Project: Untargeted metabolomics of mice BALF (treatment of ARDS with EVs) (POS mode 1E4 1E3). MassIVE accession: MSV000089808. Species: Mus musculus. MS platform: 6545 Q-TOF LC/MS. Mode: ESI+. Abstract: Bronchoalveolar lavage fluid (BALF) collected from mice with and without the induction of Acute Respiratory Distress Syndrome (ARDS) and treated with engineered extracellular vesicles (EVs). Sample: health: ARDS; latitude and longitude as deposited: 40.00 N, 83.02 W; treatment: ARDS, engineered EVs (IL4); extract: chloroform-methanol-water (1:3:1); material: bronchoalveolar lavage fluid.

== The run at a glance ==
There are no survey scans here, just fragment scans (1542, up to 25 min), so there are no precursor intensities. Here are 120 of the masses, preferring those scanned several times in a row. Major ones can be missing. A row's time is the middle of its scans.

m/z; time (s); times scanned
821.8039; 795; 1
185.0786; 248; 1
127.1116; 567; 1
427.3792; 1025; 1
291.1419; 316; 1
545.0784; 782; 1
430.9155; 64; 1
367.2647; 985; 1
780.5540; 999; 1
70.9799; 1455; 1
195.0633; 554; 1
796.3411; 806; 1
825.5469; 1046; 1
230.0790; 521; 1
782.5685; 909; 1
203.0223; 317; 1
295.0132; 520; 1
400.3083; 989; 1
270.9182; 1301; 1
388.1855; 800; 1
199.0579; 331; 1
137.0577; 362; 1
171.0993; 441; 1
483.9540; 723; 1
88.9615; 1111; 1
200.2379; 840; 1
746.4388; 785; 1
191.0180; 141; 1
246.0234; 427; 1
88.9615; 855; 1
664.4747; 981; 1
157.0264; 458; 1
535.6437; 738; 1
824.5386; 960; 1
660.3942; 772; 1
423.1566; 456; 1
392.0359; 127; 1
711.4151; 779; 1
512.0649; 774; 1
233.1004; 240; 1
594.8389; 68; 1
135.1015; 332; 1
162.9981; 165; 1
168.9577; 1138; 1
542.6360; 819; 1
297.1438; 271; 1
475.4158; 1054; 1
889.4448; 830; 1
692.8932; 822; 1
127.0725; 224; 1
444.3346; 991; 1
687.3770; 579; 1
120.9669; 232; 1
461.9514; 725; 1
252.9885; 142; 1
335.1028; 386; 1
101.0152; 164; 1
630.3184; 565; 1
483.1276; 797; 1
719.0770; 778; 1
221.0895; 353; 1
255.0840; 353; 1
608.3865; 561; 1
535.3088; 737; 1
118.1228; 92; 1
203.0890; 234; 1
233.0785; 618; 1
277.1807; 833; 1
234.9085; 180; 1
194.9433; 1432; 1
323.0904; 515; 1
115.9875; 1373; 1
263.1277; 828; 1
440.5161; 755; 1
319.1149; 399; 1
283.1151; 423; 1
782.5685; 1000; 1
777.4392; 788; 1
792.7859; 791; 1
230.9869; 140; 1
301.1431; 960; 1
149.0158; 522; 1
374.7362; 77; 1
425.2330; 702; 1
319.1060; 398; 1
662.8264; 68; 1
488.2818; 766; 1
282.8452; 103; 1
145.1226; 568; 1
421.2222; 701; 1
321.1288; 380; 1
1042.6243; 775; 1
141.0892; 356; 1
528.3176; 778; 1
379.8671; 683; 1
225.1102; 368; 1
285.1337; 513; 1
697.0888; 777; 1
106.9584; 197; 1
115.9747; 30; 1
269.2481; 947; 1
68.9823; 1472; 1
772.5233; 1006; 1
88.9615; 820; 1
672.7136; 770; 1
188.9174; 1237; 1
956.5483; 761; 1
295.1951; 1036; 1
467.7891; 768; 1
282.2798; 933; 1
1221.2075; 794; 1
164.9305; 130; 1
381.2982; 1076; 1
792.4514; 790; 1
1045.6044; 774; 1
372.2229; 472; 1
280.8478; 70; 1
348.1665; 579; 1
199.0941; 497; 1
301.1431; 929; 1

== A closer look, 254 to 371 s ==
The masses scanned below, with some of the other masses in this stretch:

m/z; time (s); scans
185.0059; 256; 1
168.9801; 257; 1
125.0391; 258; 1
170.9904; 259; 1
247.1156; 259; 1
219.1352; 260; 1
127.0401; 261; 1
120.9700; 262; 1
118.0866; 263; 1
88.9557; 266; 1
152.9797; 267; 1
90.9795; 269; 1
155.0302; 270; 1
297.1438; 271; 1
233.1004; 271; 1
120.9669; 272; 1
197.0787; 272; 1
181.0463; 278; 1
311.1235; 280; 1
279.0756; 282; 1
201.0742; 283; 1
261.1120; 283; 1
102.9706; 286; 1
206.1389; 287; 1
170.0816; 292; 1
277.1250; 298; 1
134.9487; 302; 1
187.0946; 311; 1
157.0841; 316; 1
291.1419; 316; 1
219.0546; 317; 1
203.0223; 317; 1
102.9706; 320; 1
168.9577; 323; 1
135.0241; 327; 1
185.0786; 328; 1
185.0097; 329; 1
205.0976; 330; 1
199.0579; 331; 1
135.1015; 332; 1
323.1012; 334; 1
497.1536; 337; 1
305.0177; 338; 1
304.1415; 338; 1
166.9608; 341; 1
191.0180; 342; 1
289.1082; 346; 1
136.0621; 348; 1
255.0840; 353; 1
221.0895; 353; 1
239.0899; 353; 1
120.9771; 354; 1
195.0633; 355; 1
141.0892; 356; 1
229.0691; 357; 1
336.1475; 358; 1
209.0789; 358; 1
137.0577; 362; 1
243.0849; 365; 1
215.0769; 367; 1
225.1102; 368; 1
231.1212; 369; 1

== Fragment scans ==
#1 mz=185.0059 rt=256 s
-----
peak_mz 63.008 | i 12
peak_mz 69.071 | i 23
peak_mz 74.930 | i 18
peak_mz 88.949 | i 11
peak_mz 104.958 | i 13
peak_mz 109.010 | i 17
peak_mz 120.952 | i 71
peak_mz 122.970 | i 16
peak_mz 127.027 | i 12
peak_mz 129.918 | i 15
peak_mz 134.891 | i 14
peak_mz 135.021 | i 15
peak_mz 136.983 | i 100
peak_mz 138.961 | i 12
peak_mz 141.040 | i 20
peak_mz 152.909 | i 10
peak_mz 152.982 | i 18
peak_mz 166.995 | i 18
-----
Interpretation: Likely inorganic or metal-containing ion. A better scan would help confirm this. (p = 0.78)

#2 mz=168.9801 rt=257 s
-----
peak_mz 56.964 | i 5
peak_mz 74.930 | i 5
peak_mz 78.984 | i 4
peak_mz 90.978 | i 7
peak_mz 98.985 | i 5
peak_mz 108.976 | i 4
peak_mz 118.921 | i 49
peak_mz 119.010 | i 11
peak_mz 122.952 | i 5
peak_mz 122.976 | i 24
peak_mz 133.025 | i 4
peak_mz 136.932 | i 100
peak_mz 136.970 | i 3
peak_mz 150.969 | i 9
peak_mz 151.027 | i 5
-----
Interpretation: Tentative composition C3H5O6S+. Some main peaks are unassigned, so the spectrum may be mixed.

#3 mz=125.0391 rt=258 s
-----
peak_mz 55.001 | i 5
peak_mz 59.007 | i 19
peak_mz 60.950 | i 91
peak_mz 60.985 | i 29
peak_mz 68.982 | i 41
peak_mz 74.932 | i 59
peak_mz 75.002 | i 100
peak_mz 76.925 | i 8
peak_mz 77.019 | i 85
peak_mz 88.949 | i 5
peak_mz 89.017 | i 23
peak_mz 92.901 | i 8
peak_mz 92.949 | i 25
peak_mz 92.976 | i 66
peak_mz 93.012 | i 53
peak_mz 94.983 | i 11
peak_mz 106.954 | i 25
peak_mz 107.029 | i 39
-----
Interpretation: Probably not a sample metabolite as such: aluminium adduct ion, AlC2H10O4+. (p = 0.68)

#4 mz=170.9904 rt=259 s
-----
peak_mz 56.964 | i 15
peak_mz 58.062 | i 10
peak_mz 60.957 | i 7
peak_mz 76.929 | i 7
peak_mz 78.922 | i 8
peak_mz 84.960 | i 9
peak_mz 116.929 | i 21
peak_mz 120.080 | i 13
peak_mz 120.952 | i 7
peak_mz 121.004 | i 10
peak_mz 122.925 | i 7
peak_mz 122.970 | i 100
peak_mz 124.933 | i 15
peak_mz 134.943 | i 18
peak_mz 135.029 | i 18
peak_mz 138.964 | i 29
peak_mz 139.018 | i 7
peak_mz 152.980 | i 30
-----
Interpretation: Mass differences fit H2O to 152.980, CH4O to 138.964. No formula scored well. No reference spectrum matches.

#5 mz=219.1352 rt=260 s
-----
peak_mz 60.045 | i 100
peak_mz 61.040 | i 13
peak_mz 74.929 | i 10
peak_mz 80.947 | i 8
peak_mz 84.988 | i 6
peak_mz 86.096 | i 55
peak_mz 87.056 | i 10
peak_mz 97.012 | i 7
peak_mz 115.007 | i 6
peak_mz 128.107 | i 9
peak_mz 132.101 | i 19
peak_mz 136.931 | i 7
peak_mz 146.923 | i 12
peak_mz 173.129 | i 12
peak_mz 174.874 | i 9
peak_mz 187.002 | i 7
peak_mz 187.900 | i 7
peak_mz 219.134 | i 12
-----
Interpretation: [M+H]+ of C9H18N2O4; a weak lead is Serylleucine, CC(C)CC(NC(=O)C(N)CO)C(=O)O or something close to it. (p = 0.51). Class: Carboxylic acids and derivatives.
Peak assignments:
  219.134: C9H19N2O4+ precursor
  173.129: C8H17N2O2+ loss of CH2O2
  128.107: C7H14NO+ loss of C2H5NO3
  87.056: C3H7N2O+
  86.096: C5H12N+
  60.045: C2H6NO+

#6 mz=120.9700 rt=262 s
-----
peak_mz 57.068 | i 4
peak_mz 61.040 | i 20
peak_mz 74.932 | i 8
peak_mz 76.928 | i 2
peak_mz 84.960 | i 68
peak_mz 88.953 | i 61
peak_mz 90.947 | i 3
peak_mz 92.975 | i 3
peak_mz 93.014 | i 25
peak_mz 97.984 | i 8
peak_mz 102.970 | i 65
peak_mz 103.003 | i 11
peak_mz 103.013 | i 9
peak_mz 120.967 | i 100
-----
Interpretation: Likely inorganic or metal-containing ion. (p = 0.80)

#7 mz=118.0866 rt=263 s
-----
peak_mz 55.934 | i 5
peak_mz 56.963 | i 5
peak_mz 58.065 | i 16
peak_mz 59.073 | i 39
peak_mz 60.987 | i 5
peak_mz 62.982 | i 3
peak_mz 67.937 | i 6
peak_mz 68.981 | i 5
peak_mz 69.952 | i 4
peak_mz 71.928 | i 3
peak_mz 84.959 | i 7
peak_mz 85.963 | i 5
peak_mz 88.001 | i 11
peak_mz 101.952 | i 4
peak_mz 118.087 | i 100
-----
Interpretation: The ion is C5H12NO2+. (p = 0.97).
Peak assignments:
  118.087: C5H12NO2+ precursor
  58.065: C3H8N+ loss of C2H4O2

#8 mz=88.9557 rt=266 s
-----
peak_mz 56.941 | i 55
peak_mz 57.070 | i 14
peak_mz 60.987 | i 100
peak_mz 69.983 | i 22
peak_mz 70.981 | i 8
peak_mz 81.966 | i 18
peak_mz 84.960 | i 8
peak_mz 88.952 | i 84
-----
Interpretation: Likely inorganic or metal-containing ion. (p = 0.80)

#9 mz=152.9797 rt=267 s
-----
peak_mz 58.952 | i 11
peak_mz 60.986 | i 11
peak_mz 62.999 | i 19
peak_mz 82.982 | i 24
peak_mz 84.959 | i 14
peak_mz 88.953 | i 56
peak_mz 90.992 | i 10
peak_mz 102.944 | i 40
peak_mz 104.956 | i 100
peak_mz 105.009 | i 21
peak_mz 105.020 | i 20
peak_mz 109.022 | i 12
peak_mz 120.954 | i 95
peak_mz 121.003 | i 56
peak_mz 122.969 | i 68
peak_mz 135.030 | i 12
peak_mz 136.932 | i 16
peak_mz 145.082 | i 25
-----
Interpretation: Likely inorganic or metal-containing ion. (p = 0.80)

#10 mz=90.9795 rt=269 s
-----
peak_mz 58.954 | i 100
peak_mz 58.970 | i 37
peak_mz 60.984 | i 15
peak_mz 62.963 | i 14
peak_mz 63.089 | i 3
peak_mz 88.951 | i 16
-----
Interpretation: Likely inorganic or metal-containing ion. (p = 0.80)

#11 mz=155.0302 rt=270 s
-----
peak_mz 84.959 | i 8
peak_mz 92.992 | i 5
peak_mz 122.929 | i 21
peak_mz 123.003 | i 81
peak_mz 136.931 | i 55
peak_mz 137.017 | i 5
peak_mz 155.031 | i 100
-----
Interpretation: Likely inorganic or metal-containing ion. A better scan would help confirm this. (p = 0.78)

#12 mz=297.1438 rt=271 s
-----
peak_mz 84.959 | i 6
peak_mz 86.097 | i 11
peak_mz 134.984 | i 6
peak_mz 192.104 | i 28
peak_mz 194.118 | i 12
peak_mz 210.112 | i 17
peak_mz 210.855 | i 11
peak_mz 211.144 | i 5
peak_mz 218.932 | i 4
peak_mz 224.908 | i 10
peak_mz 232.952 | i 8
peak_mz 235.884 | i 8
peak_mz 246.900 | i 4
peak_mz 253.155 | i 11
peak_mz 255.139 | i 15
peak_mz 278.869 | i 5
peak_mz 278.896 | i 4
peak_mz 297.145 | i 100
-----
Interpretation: Tentative composition C14H21N2O5+. A better scan would help confirm this.

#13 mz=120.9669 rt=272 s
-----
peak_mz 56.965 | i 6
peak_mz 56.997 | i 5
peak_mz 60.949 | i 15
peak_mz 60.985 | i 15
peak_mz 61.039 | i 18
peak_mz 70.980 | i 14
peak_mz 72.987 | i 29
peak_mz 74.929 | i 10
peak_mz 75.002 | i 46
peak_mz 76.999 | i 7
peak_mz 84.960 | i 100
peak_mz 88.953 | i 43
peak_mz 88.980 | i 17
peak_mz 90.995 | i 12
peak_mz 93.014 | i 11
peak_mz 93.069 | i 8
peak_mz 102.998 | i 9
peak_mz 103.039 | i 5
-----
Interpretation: Likely inorganic or metal-containing ion. (p = 0.80)

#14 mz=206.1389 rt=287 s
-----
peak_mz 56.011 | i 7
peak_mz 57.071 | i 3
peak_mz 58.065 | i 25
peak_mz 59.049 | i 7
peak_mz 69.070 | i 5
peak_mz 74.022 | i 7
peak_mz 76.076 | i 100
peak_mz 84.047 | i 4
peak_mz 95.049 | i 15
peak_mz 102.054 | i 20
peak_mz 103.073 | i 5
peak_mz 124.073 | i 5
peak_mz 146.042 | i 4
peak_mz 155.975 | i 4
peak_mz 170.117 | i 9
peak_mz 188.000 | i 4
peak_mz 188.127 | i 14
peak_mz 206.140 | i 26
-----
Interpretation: Dexpanthenol, C9H19NO4, [M+H]+, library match (level 2). SMILES CC(C)(CO)C(O)C(=O)NCCCO.
Peak assignments:
  206.140: C9H20NO4+ precursor
  188.127: C9H18NO3+ loss of H2O
  170.117: C9H16NO2+ loss of 2 H2O
  102.054: C4H8NO2+ (piece *C(=O)NCCCO)
  95.049: C6H7O+
  76.076: C3H10NO+
  69.070: C5H9+
  59.049: C3H7O+
  58.065: C3H8N+
  57.071: C4H9+

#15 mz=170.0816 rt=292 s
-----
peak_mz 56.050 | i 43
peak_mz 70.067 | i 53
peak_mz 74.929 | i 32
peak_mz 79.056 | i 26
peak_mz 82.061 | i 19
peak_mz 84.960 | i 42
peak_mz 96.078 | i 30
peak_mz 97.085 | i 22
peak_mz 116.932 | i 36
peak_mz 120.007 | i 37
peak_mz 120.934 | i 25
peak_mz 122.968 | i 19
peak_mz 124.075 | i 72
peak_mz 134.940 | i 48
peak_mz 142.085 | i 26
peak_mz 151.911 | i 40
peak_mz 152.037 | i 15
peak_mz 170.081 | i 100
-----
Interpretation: The ion is C8H12NO3+. Some main peaks are unassigned, so the spectrum may be mixed.

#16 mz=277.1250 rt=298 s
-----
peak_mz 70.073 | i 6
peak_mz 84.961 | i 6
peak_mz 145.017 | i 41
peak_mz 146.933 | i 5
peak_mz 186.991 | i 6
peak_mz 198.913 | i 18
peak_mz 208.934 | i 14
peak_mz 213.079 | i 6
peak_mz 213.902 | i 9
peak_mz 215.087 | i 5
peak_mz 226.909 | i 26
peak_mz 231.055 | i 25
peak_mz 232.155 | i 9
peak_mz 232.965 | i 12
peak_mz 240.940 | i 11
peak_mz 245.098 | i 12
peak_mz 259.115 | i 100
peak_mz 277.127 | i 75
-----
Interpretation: Mass differences fit H2O to 259.115, CH4O to 245.098. No formula scored well. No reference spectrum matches.

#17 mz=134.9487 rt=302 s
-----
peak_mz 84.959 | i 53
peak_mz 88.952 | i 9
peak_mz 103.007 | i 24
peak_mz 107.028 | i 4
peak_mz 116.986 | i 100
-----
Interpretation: Likely inorganic or metal-containing ion. (p = 0.80)

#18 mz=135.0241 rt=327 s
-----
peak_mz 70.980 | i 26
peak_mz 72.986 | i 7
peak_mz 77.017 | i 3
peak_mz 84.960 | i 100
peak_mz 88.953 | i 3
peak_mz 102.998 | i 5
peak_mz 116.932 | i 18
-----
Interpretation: Likely inorganic or metal-containing ion. (p = 0.80)

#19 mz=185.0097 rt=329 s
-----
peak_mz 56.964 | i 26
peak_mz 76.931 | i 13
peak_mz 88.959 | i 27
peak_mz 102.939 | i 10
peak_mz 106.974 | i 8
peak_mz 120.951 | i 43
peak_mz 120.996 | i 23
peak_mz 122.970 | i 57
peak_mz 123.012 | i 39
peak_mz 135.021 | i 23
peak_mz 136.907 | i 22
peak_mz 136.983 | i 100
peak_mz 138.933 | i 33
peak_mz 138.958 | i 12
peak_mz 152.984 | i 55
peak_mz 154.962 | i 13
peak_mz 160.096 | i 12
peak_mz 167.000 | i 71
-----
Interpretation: Likely inorganic or metal-containing ion. (p = 0.65)

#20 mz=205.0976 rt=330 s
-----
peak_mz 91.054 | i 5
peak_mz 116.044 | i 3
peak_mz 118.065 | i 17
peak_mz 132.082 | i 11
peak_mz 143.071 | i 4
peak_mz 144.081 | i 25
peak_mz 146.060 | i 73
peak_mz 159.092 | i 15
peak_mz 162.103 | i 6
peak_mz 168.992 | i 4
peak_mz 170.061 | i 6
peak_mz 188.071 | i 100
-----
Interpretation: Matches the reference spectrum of Tryptophan. Formula C11H12N2O2, ion [M+H]+, structure NC(Cc1c[nH]c2ccccc12)C(=O)O. Ambiguous: O=C(O)CNCc1c[nH]c2ccccc12 fits too. Belongs to Organoheterocyclic compounds > Indoles and derivatives.
Peak assignments:
  188.071: C11H10NO2+ loss of NH3
  170.061: C11H8NO+ loss of H2O + NH3
  159.092: C10H11N2+ loss of CH2O2
  146.060: C9H8NO+ loss of C2H5NO
  144.081: C10H10N+ loss of CH3NO2
  118.065: C8H8N+ loss of C3H5NO2
  91.054: C7H7+

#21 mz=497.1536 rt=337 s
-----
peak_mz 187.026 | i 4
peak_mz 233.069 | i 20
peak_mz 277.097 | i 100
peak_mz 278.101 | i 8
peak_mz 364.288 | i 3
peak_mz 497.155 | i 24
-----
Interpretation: Formula candidates: C23H26N2NaO9+ 0.12. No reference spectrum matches.

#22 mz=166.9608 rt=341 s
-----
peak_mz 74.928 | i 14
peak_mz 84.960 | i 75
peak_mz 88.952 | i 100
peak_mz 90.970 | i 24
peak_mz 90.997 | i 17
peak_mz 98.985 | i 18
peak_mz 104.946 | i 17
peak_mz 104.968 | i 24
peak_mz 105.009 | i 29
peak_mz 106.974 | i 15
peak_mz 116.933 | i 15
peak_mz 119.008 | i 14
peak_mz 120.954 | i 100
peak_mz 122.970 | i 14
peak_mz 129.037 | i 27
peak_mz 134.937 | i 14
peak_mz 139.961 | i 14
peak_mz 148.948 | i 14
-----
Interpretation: Likely inorganic or metal-containing ion. (p = 0.65)

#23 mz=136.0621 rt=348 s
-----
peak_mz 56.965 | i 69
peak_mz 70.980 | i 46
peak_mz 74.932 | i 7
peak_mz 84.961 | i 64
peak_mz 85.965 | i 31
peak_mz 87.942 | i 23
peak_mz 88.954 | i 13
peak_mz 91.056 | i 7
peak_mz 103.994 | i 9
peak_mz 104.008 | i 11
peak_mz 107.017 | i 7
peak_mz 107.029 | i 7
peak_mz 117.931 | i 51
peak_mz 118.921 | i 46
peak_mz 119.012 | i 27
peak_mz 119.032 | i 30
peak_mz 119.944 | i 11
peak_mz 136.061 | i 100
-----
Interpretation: Tentative composition C5H6N5+. Some main peaks are unassigned, so the spectrum may be mixed.

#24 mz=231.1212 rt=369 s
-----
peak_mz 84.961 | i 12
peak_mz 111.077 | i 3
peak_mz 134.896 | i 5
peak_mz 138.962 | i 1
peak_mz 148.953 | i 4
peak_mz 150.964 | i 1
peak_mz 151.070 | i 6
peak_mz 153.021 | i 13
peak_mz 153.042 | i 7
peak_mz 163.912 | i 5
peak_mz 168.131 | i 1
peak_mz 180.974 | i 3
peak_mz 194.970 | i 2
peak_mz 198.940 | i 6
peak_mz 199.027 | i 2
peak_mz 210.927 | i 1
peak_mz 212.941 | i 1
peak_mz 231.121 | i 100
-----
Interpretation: The ion is C9H20NaO5+. Another ion of the same compound would help confirm this.

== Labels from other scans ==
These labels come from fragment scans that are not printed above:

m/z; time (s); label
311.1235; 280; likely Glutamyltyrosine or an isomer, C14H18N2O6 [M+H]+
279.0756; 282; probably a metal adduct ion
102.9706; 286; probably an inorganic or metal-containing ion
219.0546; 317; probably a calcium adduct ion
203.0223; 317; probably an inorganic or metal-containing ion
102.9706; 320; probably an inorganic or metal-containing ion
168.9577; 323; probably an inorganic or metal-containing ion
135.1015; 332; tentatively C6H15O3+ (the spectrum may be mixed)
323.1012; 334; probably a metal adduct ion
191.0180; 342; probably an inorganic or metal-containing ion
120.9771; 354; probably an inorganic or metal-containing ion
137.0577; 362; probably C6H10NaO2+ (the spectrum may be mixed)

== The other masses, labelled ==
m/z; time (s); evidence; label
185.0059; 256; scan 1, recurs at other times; probably an inorganic or metal-containing ion (perhaps background, or a peak's tail)
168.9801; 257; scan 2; tentatively C3H5O6S+ (the spectrum may be mixed)
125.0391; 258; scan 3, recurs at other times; probably an aluminium adduct ion (perhaps background, or a peak's tail)
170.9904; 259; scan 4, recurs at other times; unassigned (perhaps background, or a peak's tail)
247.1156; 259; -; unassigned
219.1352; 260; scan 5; tentatively Serylleucine or an isomer, C9H18N2O4 [M+H]+
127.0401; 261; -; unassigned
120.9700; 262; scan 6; probably an inorganic or metal-containing ion
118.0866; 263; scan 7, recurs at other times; C5H12NO2+ (perhaps background, or a peak's tail)
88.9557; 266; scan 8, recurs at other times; probably an inorganic or metal-containing ion (perhaps background, or a peak's tail)
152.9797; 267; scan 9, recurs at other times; probably an inorganic or metal-containing ion (perhaps background, or a peak's tail)
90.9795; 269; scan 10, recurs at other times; probably an inorganic or metal-containing ion (perhaps background, or a peak's tail)
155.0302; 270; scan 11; probably an inorganic or metal-containing ion
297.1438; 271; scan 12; tentatively C14H21N2O5+
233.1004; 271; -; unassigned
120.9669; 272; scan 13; probably an inorganic or metal-containing ion
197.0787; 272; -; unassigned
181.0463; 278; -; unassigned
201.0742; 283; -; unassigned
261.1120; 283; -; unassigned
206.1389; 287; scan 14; putatively Dexpanthenol, C9H19NO4 [M+H]+
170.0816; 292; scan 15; probably C8H12NO3+ (the spectrum may be mixed)
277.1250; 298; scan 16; unassigned
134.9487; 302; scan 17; probably an inorganic or metal-containing ion
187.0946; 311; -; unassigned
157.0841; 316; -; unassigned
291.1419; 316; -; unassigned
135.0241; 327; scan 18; probably an inorganic or metal-containing ion
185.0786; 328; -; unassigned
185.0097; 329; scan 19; probably an inorganic or metal-containing ion
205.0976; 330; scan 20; putatively Tryptophan or an isomer, C11H12N2O2 [M+H]+
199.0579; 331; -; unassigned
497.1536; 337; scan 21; unassigned
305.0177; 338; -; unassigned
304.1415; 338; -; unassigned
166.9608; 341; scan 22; probably an inorganic or metal-containing ion
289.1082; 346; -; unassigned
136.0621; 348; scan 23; tentatively C5H6N5+ (the spectrum may be mixed)
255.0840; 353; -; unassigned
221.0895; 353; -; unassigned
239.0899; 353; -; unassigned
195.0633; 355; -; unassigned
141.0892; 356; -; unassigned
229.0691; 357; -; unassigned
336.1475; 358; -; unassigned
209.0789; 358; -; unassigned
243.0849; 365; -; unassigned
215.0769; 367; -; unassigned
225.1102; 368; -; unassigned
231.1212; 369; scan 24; probably C9H20NaO5+